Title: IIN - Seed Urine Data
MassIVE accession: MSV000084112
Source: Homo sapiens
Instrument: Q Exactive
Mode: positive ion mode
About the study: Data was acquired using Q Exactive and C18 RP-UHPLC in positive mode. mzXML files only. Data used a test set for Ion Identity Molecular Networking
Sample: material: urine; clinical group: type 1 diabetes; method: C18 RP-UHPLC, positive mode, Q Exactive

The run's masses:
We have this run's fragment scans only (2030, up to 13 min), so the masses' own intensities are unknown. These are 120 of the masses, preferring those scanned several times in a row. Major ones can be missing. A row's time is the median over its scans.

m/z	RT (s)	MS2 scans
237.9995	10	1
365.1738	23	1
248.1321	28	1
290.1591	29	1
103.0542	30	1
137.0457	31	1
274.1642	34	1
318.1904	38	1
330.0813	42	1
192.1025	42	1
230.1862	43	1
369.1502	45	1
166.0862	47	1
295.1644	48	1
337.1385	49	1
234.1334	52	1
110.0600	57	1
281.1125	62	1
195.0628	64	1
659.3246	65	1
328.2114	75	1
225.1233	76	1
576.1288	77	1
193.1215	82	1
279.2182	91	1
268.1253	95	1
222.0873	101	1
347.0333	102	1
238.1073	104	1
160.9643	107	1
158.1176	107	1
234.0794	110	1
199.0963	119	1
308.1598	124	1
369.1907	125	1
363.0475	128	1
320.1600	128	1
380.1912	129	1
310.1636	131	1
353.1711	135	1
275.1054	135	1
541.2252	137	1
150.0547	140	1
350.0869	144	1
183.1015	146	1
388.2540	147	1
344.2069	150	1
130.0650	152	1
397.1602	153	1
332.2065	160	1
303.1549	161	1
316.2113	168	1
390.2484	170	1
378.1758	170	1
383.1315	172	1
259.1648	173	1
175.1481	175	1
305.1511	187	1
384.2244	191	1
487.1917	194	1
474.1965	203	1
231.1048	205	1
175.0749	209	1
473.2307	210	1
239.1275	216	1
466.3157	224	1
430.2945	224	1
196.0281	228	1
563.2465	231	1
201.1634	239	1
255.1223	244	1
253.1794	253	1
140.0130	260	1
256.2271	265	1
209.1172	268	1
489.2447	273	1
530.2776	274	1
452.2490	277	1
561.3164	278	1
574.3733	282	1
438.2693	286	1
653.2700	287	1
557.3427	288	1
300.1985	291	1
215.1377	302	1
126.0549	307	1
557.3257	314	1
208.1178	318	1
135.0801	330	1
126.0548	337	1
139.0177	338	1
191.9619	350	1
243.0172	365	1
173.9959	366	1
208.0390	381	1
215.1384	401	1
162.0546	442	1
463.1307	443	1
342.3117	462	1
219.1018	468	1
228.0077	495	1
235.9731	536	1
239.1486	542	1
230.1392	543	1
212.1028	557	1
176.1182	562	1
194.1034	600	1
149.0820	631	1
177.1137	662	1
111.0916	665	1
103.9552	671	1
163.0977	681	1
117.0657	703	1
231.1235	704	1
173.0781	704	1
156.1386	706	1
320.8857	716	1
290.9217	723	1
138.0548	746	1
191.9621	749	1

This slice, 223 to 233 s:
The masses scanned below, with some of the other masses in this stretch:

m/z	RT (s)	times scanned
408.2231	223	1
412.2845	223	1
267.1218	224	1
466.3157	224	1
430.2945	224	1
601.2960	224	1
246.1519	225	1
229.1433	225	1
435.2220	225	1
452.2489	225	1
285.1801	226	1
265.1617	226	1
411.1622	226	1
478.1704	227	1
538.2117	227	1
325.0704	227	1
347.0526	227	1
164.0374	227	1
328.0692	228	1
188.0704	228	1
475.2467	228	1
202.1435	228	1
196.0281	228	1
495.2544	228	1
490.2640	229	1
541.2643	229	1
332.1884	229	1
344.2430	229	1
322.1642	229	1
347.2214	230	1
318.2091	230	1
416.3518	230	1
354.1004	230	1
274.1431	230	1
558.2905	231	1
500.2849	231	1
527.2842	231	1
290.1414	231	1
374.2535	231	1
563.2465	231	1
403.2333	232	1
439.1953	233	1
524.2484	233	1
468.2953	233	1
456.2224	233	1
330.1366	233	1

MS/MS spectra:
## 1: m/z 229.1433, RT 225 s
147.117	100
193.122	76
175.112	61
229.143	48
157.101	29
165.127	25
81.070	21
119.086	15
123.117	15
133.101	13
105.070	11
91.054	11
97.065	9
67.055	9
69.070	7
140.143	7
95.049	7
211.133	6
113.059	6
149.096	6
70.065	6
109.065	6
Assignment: [M+H]+ of C12H20O4. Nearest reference: FA 12:2;O2; the fit is partial. Belongs to fatty acid.
Annotated peaks: 229.143: C12H21O4+ precursor; 193.122: C12H17O2+ (2 H2O lost); 175.112: C12H15O+ (3 H2O lost); 165.127: C11H17O+ (CH2O2 + H2O lost); 157.101: C12H13+; 147.117: C11H15+; 133.101: C10H13+; 123.117: C9H15+; 119.086: C9H11+; 113.059: C6H9O2+; 109.065: C7H9O+; 105.070: C8H9+; 97.065: C6H9O+; 95.049: C6H7O+; 91.054: C7H7+; 81.070: C6H9+; 69.070: C5H9+; 67.055: C5H7+

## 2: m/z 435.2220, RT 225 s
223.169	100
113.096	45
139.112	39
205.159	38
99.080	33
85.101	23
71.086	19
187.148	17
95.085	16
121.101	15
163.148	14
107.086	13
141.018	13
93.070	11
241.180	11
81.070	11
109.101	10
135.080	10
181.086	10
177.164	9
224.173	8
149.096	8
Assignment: Likely formula C20H34O10 ([M+H]+, ion C20H35O10+). Estimated probability 0.92.
Annotated peaks: 241.180: C14H25O3+; 223.169: C14H23O2+; 205.159: C14H21O+; 187.148: C14H19+; 181.086: C10H13O3+; 177.164: C13H21+; 163.148: C12H19+; 149.096: C10H13O+; 141.018: C6H5O4+; 139.112: C9H15O+; 135.080: C9H11O+; 121.101: C9H13+; 113.096: C7H13O+; 109.101: C8H13+; 107.086: C8H11+; 99.080: C6H11O+; 95.085: C7H11+; 93.070: C7H9+; 85.101: C6H13+; 81.070: C6H9+; 71.086: C5H11+

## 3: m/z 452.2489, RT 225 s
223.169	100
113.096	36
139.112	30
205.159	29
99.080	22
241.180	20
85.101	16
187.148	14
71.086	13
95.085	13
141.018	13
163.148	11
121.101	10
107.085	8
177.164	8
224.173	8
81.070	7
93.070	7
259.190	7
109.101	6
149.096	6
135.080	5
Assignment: Elutes with scan 2, and together they fit one molecule, C20H34O10, as [M+H]+ there and [M+NH4]+ here. That would make the ion C20H38NO10+.
Annotated peaks: 259.190: C14H27O4+; 241.180: C14H25O3+; 223.169: C14H23O2+; 205.159: C14H21O+; 187.148: C14H19+; 177.164: C13H21+; 163.148: C12H19+; 149.096: C10H13O+; 141.018: C6H5O4+; 139.112: C9H15O+; 135.080: C9H11O+; 121.101: C9H13+; 113.096: C7H13O+; 109.101: C8H13+; 107.085: C8H11+; 99.080: C6H11O+; 95.085: C7H11+; 93.070: C7H9+; 85.101: C6H13+; 81.070: C6H9+; 71.086: C5H11+

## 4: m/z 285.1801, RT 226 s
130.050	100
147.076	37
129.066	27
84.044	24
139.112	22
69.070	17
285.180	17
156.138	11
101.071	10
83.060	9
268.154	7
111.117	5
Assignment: Ion formula C14H25N2O4+; adduct and structure open. Estimated probability 1.00. Likely class: Carboxylic acids and derivatives.
Annotated peaks: 285.180: C14H25N2O4+ precursor; 268.154: C14H22NO4+ (NH3 lost); 156.138: C9H18NO+; 147.076: C5H11N2O3+; 139.112: C9H15O+; 130.050: C5H8NO3+; 129.066: C5H9N2O2+; 111.117: C8H15+; 101.071: C4H9N2O+; 84.044: C4H6NO+; 83.060: C4H7N2+; 69.070: C5H9+

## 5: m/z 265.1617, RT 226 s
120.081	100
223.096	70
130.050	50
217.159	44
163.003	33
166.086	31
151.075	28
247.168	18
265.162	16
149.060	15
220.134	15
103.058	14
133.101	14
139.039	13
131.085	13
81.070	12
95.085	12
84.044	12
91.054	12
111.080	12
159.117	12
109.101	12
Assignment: Mass differences fit CH4S to 217.159. Small ions: 159.117 C12H15+, 133.101 C10H13+, 131.085 C10H11+, 109.101 C8H13+, 95.085 C7H11+, 91.054 C7H7+, 84.044 C4H6NO+, 81.070 C6H9+.

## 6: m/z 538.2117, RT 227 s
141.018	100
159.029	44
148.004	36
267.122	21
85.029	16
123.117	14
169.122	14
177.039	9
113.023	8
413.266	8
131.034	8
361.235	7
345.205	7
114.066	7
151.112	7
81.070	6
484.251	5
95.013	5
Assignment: Ion formula C22H36NO14+; adduct and structure open. Estimated probability 1.00.
Annotated peaks: 345.205: C21H29O4+; 267.122: C14H19O5+; 177.039: C6H9O6+; 169.122: C10H17O2+; 159.029: C6H7O5+; 151.112: C10H15O+; 141.018: C6H5O4+; 131.034: C5H7O4+; 123.117: C9H15+; 113.023: C5H5O3+; 95.013: C5H3O2+; 85.029: C4H5O2+; 81.070: C6H9+

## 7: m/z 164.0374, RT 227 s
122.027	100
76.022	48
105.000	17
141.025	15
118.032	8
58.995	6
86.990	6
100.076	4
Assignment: N-acetyl-l-cysteine, C5H9NO3S, [M+H]+, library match (level 2). SMILES CC(=O)NC(CS)C(=O)O.
Annotated peaks: 122.027: C3H8NO2S+ (C2H2O lost); 118.032: C4H8NOS+ (CH2O2 lost); 105.000: C3H5O2S+ (C2H5NO lost); 86.990: C3H3OS+ (C2H7NO2 lost); 76.022: C2H6NS+ (C3H4O3 lost); 58.995: C2H3S+

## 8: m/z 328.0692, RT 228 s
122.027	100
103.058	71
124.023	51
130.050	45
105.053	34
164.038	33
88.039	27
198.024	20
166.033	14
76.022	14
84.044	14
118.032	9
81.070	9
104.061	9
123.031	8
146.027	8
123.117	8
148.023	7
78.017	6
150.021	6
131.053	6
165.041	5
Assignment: Small ions: 130.050 C5H8NO3+, 123.117 C9H15+, 88.039 C3H6NO2+, 84.044 C4H6NO+, 81.070 C6H9+.

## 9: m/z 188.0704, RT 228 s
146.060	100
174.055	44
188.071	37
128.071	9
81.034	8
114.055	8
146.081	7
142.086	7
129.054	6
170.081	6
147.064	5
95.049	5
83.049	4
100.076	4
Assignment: Ion formula C11H10NO2+; adduct and structure open. Estimated probability 1.00.
Annotated peaks: 188.071: C11H10NO2+ precursor; 174.055: C10H8NO2+ (CH2 lost); 146.060: C9H8NO+ (C2H2O lost); 95.049: C6H7O+ (C5H3NO lost); 83.049: C5H7O+; 81.034: C5H5O+

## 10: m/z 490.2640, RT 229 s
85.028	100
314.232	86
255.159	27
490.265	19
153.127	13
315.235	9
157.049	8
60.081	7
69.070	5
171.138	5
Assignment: Ion formula C23H40NO10+; adduct and structure open. Estimated probability 0.94.
Annotated peaks: 490.265: C23H40NO10+ precursor; 314.232: C17H32NO4+; 255.159: C14H23O4+; 171.138: C10H19O2+; 157.049: C7H9O4+; 153.127: C10H17O+; 85.028: C4H5O2+; 69.070: C5H9+; 60.081: C3H10N+

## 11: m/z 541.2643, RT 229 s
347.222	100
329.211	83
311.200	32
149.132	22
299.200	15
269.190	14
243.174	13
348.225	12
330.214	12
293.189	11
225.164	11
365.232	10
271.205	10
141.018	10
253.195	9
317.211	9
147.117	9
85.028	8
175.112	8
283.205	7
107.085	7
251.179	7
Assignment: [M+H]+ of C27H40O11; a weak lead is CC12CCC(OC3OC(C(=O)O)C(O)C(O)C3O)CC1CCC1C2C(=O)CC2(C)C1CCC2(O)C(=O)CO or something close to it. Estimated probability 0.52. Likely class: Steroids and steroid derivatives.
Structure candidates for C27H40O11 [M+H]+, most likely first: CC12CCC(OC3OC(C(=O)O)C(O)C(O)C3O)CC1CCC1C2C(=O)CC2(C)C1CCC2(O)C(=O)CO (0.33); CC12CCC(O)CC1CCC1C2C(=O)CC2(C)C1CCC2(O)C(=O)COC1OC(C(=O)O)C(O)C(O)C1O (0.23); other (0.44)
Annotated peaks: 365.232: C21H33O5+; 347.222: C21H31O4+; 329.211: C21H29O3+; 317.211: C20H29O3+; 311.200: C21H27O2+; 299.200: C20H27O2+; 293.189: C21H25O+; 283.205: C20H27O+; 271.205: C19H27O+; 269.190: C19H25O+; 253.195: C19H25+; 251.179: C19H23+; 243.174: C17H23O+; 225.164: C17H21+; 175.112: C12H15O+; 149.132: C11H17+; 147.117: C11H15+; 141.018: C6H5O4+; 107.085: C8H11+; 85.028: C4H5O2+

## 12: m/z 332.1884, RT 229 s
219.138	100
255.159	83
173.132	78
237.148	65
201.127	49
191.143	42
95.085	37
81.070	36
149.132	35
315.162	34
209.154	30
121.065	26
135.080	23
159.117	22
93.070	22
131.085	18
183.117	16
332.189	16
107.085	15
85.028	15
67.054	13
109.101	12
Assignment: Ion formula C16H30NO4S+; adduct and structure open. Estimated probability 0.90.
Annotated peaks: 332.189: C16H30NO4S+ precursor; 315.162: C16H27O4S+ (NH3 lost); 255.159: C14H23O4+ (C2H7NS lost); 237.148: C14H21O3+; 219.138: C14H19O2+; 209.154: C13H21O2+; 201.127: C14H17O+; 191.143: C13H19O+; 183.117: C14H15+; 173.132: C13H17+; 159.117: C12H15+; 149.132: C11H17+; 135.080: C9H11O+; 131.085: C10H11+; 121.065: C8H9O+; 109.101: C8H13+; 107.085: C8H11+; 95.085: C7H11+; 93.070: C7H9+; 85.028: C4H5O2+; 81.070: C6H9+; 67.054: C5H7+

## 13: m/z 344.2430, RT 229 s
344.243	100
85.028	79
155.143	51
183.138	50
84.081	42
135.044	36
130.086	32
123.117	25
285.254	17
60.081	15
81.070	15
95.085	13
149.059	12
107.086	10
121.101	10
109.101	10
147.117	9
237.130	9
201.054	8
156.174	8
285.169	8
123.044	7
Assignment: acylcarnitine; CAR 11:1;O; C18H33NO5; [M+H]+.
Annotated peaks: 344.243: C18H34NO5+ precursor; 285.169: C15H25O5+ (C3H9N lost); 183.138: C11H19O2+; 156.174: C10H22N+; 155.143: C10H19O+; 149.059: C9H9O2+; 147.117: C11H15+; 135.044: C8H7O2+; 130.086: C6H12NO2+; 123.117: C9H15+; 123.044: C7H7O2+; 121.101: C9H13+; 109.101: C8H13+; 107.086: C8H11+; 95.085: C7H11+; 85.028: C4H5O2+; 84.081: C5H10N+; 81.070: C6H9+; 60.081: C3H10N+

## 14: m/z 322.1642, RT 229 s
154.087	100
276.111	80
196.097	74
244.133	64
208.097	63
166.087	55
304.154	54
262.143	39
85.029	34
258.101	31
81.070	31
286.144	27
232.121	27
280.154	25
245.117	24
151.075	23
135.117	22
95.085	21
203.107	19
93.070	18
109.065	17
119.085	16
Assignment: Likely formula C17H23NO5 ([M+H]+, ion C17H24NO5+). Estimated probability 0.86.
Annotated peaks: 304.154: C17H22NO4+ (H2O lost); 286.144: C17H20NO3+ (2 H2O lost); 280.154: C15H22NO4+ (C2H2O lost); 262.143: C15H20NO3+ (C2H4O2 lost); 245.117: C15H17O3+ (C2H7NO2 lost); 244.133: C15H18NO2+ (C2H6O3 lost); 208.097: C11H14NO3+; 203.107: C13H15O2+; 196.097: C10H14NO3+; 166.087: C9H12NO2+; 154.087: C8H12NO2+; 151.075: C9H11O2+; 135.117: C10H15+; 119.085: C9H11+; 109.065: C7H9O+; 95.085: C7H11+; 93.070: C7H9+; 85.029: C4H5O2+; 81.070: C6H9+

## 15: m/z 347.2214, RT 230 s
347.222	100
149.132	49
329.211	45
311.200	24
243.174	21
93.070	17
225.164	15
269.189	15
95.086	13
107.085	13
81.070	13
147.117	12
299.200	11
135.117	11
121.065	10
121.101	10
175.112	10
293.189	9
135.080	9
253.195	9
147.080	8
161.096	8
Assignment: Ion formula C21H31O4+; adduct and structure open. Estimated probability 1.00. Likely class: Steroids and steroid derivatives.
Annotated peaks: 347.222: C21H31O4+ precursor; 329.211: C21H29O3+ (H2O lost); 311.200: C21H27O2+ (2 H2O lost); 299.200: C20H27O2+ (CH4O2 lost); 293.189: C21H25O+ (3 H2O lost); 269.189: C19H25O+ (C2H6O3 lost); 253.195: C19H25+ (C2H6O4 lost); 243.174: C17H23O+; 225.164: C17H21+; 175.112: C12H15O+; 161.096: C11H13O+; 149.132: C11H17+; 147.117: C11H15+; 147.080: C10H11O+; 135.117: C10H15+; 135.080: C9H11O+; 121.101: C9H13+; 121.065: C8H9O+; 107.085: C8H11+; 95.086: C7H11+; 93.070: C7H9+; 81.070: C6H9+

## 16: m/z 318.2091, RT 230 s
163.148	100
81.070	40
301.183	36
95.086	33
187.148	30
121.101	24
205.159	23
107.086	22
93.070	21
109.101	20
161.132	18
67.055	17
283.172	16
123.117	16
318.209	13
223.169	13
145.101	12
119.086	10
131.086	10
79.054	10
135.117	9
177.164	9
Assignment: Likely formula C16H28O3S ([M+NH4]+, ion C16H32NO3S+). Estimated probability 0.84.
Annotated peaks: 318.209: C16H32NO3S+ precursor; 301.183: C16H29O3S+ (NH3 lost); 283.172: C16H27O2S+ (H2O + NH3 lost); 223.169: C14H23O2+; 205.159: C14H21O+; 187.148: C14H19+; 177.164: C13H21+; 163.148: C12H19+; 161.132: C12H17+; 145.101: C11H13+; 135.117: C10H15+; 131.086: C10H11+; 123.117: C9H15+; 121.101: C9H13+; 119.086: C9H11+; 109.101: C8H13+; 107.086: C8H11+; 95.086: C7H11+; 93.070: C7H9+; 81.070: C6H9+; 79.054: C6H7+; 67.055: C5H7+

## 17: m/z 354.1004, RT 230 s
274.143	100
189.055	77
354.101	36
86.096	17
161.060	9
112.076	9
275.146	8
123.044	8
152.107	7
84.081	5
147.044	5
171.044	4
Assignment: Likely formula C16H19NO6S ([M+H]+, ion C16H20NO6S+). Estimated probability 0.99.
Structure candidates for C16H19NO6S [M+H]+, most likely first: O=C(C=CC=Cc1ccc(O)c(OS(=O)(=O)O)c1)N1CCCCC1 (in silico) (0.08); O=C(C=CC=Cc1ccc(OS(=O)(=O)O)c(O)c1)N1CCCCC1 (in silico) (0.07); other (0.85)
Annotated peaks: 354.101: C16H20NO6S+ precursor; 274.143: C16H20NO3+ (SO3 lost); 189.055: C11H9O3+; 171.044: C11H7O2+; 161.060: C10H9O2+; 152.107: C9H14NO+; 147.044: C9H7O2+; 123.044: C7H7O2+; 112.076: C6H10NO+; 86.096: C5H12N+; 84.081: C5H10N+

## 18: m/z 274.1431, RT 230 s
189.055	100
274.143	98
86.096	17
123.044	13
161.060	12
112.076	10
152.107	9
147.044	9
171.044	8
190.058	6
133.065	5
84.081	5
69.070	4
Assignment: Ion formula C16H20NO3+; adduct and structure open. Estimated probability 1.00. Likely class: Piperidines.
Annotated peaks: 274.143: C16H20NO3+ precursor; 189.055: C11H9O3+ (C5H11N lost); 171.044: C11H7O2+; 161.060: C10H9O2+; 152.107: C9H14NO+; 147.044: C9H7O2+; 133.065: C9H9O+; 123.044: C7H7O2+; 112.076: C6H10NO+; 86.096: C5H12N+; 84.081: C5H10N+; 69.070: C5H9+

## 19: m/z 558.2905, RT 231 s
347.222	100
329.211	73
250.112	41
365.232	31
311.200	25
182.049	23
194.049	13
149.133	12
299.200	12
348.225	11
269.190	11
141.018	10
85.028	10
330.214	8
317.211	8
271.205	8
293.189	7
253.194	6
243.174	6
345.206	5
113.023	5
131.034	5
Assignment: Elutes with scan 11, and together they fit one molecule, C27H40O11, as [M+H]+ there and [M+NH4]+ here. That would make the ion C27H44NO11+.
Structure candidates for C27H40O11 [M+NH4]+, most likely first: CC12CCC(OC3OC(C(=O)O)C(O)C(O)C3O)CC1CCC1C2C(=O)CC2(C)C1CCC2(O)C(=O)CO (0.30); CC12CCC(O)CC1CCC1C2C(=O)CC2(C)C1CCC2(O)C(=O)COC1OC(C(=O)O)C(O)C(O)C1O (0.19); other (0.51)
Annotated peaks: 365.232: C21H33O5+; 347.222: C21H31O4+; 345.206: C21H29O4+; 329.211: C21H29O3+; 317.211: C20H29O3+; 299.200: C20H27O2+; 293.189: C21H25O+; 271.205: C19H27O+; 269.190: C19H25O+; 253.194: C19H25+; 243.174: C17H23O+; 149.133: C11H17+; 141.018: C6H5O4+; 131.034: C5H7O4+; 113.023: C5H5O3+; 85.028: C4H5O2+

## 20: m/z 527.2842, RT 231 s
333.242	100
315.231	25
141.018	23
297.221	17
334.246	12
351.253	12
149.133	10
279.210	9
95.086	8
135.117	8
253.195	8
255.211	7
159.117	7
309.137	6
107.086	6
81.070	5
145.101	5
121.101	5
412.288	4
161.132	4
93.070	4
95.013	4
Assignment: Likely formula C27H42O10 ([M+H]+, ion C27H43O10+). Estimated probability 0.94. Likely class: Steroids and steroid derivatives.
Structure candidates for C27H42O10 [M+H]+, most likely first: CC12CC(=O)C3C(CCC4CC(OC5OC(C(=O)O)C(O)C(O)C5O)CCC43C)C1CCC2C(O)CO (0.08); CC12CCC(O)CC1CCC1C2CCC2(C)C1CCC2(O)C(=O)COC1OC(C(=O)O)C(O)C(O)C1O (0.04); other (0.88)
Annotated peaks: 351.253: C21H35O4+; 333.242: C21H33O3+; 315.231: C21H31O2+; 297.221: C21H29O+; 279.210: C21H27+; 255.211: C19H27+; 253.195: C19H25+; 161.132: C12H17+; 159.117: C12H15+; 149.133: C11H17+; 145.101: C11H13+; 141.018: C6H5O4+; 135.117: C10H15+; 121.101: C9H13+; 107.086: C8H11+; 95.086: C7H11+; 95.013: C5H3O2+; 93.070: C7H9+; 81.070: C6H9+

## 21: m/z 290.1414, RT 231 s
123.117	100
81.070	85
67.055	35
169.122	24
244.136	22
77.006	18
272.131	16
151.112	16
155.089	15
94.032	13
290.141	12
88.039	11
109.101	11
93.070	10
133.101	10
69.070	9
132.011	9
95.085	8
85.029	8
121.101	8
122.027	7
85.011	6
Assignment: Likely formula C13H23NO4S ([M+H]+, ion C13H24NO4S+). Estimated probability 0.81. Likely class: Carboxylic acids and derivatives.
Annotated peaks: 290.141: C13H24NO4S+ precursor; 272.131: C13H22NO3S+ (H2O lost); 244.136: C12H22NO2S+ (CH2O2 lost); 169.122: C10H17O2+; 155.089: C9H15S+; 151.112: C10H15O+; 133.101: C10H13+; 132.011: C4H6NO2S+; 123.117: C9H15+; 122.027: C3H8NO2S+; 121.101: C9H13+; 109.101: C8H13+; 95.085: C7H11+; 94.032: C2H8NOS+; 93.070: C7H9+; 88.039: C3H6NO2+; 85.029: C4H5O2+; 85.011: C4H5S+; 81.070: C6H9+; 77.006: C2H5OS+; 69.070: C5H9+; 67.055: C5H7+

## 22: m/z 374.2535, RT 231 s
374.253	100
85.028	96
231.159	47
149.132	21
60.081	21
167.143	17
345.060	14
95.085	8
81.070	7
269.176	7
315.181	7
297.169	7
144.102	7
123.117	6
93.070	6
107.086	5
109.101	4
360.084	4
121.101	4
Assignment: Fragments are those of a acylcarnitine. Mass fits CAR 12:1;O2, C19H35NO6, as [M+H]+.
Annotated peaks: 374.253: C19H36NO6+ precursor; 315.181: C16H27O6+ (C3H9N lost); 297.169: C16H25O5+; 269.176: C15H25O4+; 231.159: C12H23O4+; 167.143: C11H19O+; 149.132: C11H17+; 144.102: C7H14NO2+; 123.117: C9H15+; 121.101: C9H13+; 109.101: C8H13+; 107.086: C8H11+; 95.085: C7H11+; 93.070: C7H9+; 85.028: C4H5O2+; 81.070: C6H9+; 60.081: C3H10N+

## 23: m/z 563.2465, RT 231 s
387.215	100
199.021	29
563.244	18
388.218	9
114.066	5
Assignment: Appears at about the same time as scan 11, and the two masses fit one molecule, C27H40O11, as [M+H]+ there and [M+Na]+ here. That would make the ion C27H40NaO11+.
Structure candidates for C27H40O11 [M+Na]+, most likely first: Tetrahydroaldosterone-3-glucuronide, CC12CCC(OC3OC(C(=O)O)C(O)C(O)C3O)CC1CCC1C2C2CC3(C(O)O2)C(C(=O)CO)CCC13 (0.16); CC12CCC(O)CC1CCC1C2C(=O)CC2(C)C1CCC2(O)C(=O)COC1OC(C(=O)O)C(O)C(O)C1O (0.12); other (0.72)
Annotated peaks: 563.244: C27H40NaO11+ precursor; 387.215: C21H32NaO5+; 199.021: C6H8NaO6+

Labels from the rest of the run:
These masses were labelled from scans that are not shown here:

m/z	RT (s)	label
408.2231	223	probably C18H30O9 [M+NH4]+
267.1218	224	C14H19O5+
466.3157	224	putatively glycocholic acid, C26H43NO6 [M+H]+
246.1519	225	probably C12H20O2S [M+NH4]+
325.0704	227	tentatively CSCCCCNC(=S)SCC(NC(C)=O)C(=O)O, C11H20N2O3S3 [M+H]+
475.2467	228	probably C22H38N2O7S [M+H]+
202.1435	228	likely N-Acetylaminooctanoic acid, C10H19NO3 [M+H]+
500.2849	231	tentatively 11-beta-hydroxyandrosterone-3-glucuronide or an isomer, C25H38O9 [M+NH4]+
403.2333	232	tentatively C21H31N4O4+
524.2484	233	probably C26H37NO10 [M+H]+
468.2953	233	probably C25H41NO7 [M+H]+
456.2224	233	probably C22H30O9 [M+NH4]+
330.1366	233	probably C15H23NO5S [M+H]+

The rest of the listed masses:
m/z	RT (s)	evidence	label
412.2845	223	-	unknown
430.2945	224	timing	probably [M+H-2H2O]+ of the molecule that gives 466.3157 (putatively glycocholic acid)
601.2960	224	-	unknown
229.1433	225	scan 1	tentatively FA 12:2;O2 or an isomer, C12H20O4 [M+H]+
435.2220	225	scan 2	probably C20H34O10 [M+H]+
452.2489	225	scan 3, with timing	probably [M+NH4]+ of the molecule that gives 435.2220 (C20H34O10)
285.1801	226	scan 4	C14H25N2O4+
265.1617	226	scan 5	unknown
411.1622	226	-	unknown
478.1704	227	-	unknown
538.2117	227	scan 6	C22H36NO14+
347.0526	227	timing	probably [M+Na]+ of the molecule that gives 325.0704 (tentatively CSCCCCNC(=S)SCC(NC(C)=O)C(=O)O)
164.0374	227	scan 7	putatively N-acetyl-l-cysteine, C5H9NO3S [M+H]+
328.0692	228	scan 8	unknown
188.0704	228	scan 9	C11H10NO2+
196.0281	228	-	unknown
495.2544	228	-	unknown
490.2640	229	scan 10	C23H40NO10+
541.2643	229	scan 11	tentatively CC12CCC(OC3OC(C(=O)O)C(O)C(O)C3O)CC1CCC1C2C(=O)CC2(C)C1CCC2(O)C(=O)CO or an isomer, C27H40O11 [M+H]+
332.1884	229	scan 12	C16H30NO4S+
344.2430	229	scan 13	CAR 11:1;O, C18H33NO5 [M+H]+
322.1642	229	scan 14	probably C17H23NO5 [M+H]+
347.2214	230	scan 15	C21H31O4+
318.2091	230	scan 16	probably C16H28O3S [M+NH4]+
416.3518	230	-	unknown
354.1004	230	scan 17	probably C16H19NO6S [M+H]+
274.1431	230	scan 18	C16H20NO3+
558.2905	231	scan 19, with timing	probably [M+NH4]+ of the molecule that gives 541.2643 (C27H40O11)
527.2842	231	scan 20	probably C27H42O10 [M+H]+
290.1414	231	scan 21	probably C13H23NO4S [M+H]+
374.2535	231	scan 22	CAR 12:1;O2, C19H35NO6 [M+H]+
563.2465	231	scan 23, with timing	probably [M+Na]+ of the molecule that gives 541.2643 (C27H40O11)
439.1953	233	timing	probably [M+H]+ of the molecule that gives 456.2224 (C22H30O9)

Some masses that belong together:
- At 224 s, 2 masses probably come from one molecule, putatively glycocholic acid (C26H43NO6): 466.3157 [M+H]+ and 430.2945 [M+H-2H2O]+.
- At 225 s, 2 masses probably come from one molecule, C20H34O10: 435.2220 [M+H]+ and 452.2489 [M+NH4]+.
- At 227 s, 2 masses probably come from one molecule, tentatively CSCCCCNC(=S)SCC(NC(C)=O)C(=O)O (C11H20N2O3S3): 325.0704 [M+H]+ and 347.0526 [M+Na]+.
- At 229 s, 3 masses probably come from one molecule, tentatively CC12CCC(OC3OC(C(=O)O)C(O)C(O)C3O)CC1CCC1C2C(=O)CC2(C)C1CCC2(O)C(=O)CO or an isomer (C27H40O11): 541.2643 [M+H]+, 563.2465 [M+Na]+ and 558.2905 [M+NH4]+.
- At 233 s, 2 masses probably come from one molecule, C22H30O9: 456.2224 [M+NH4]+ and 439.1953 [M+H]+.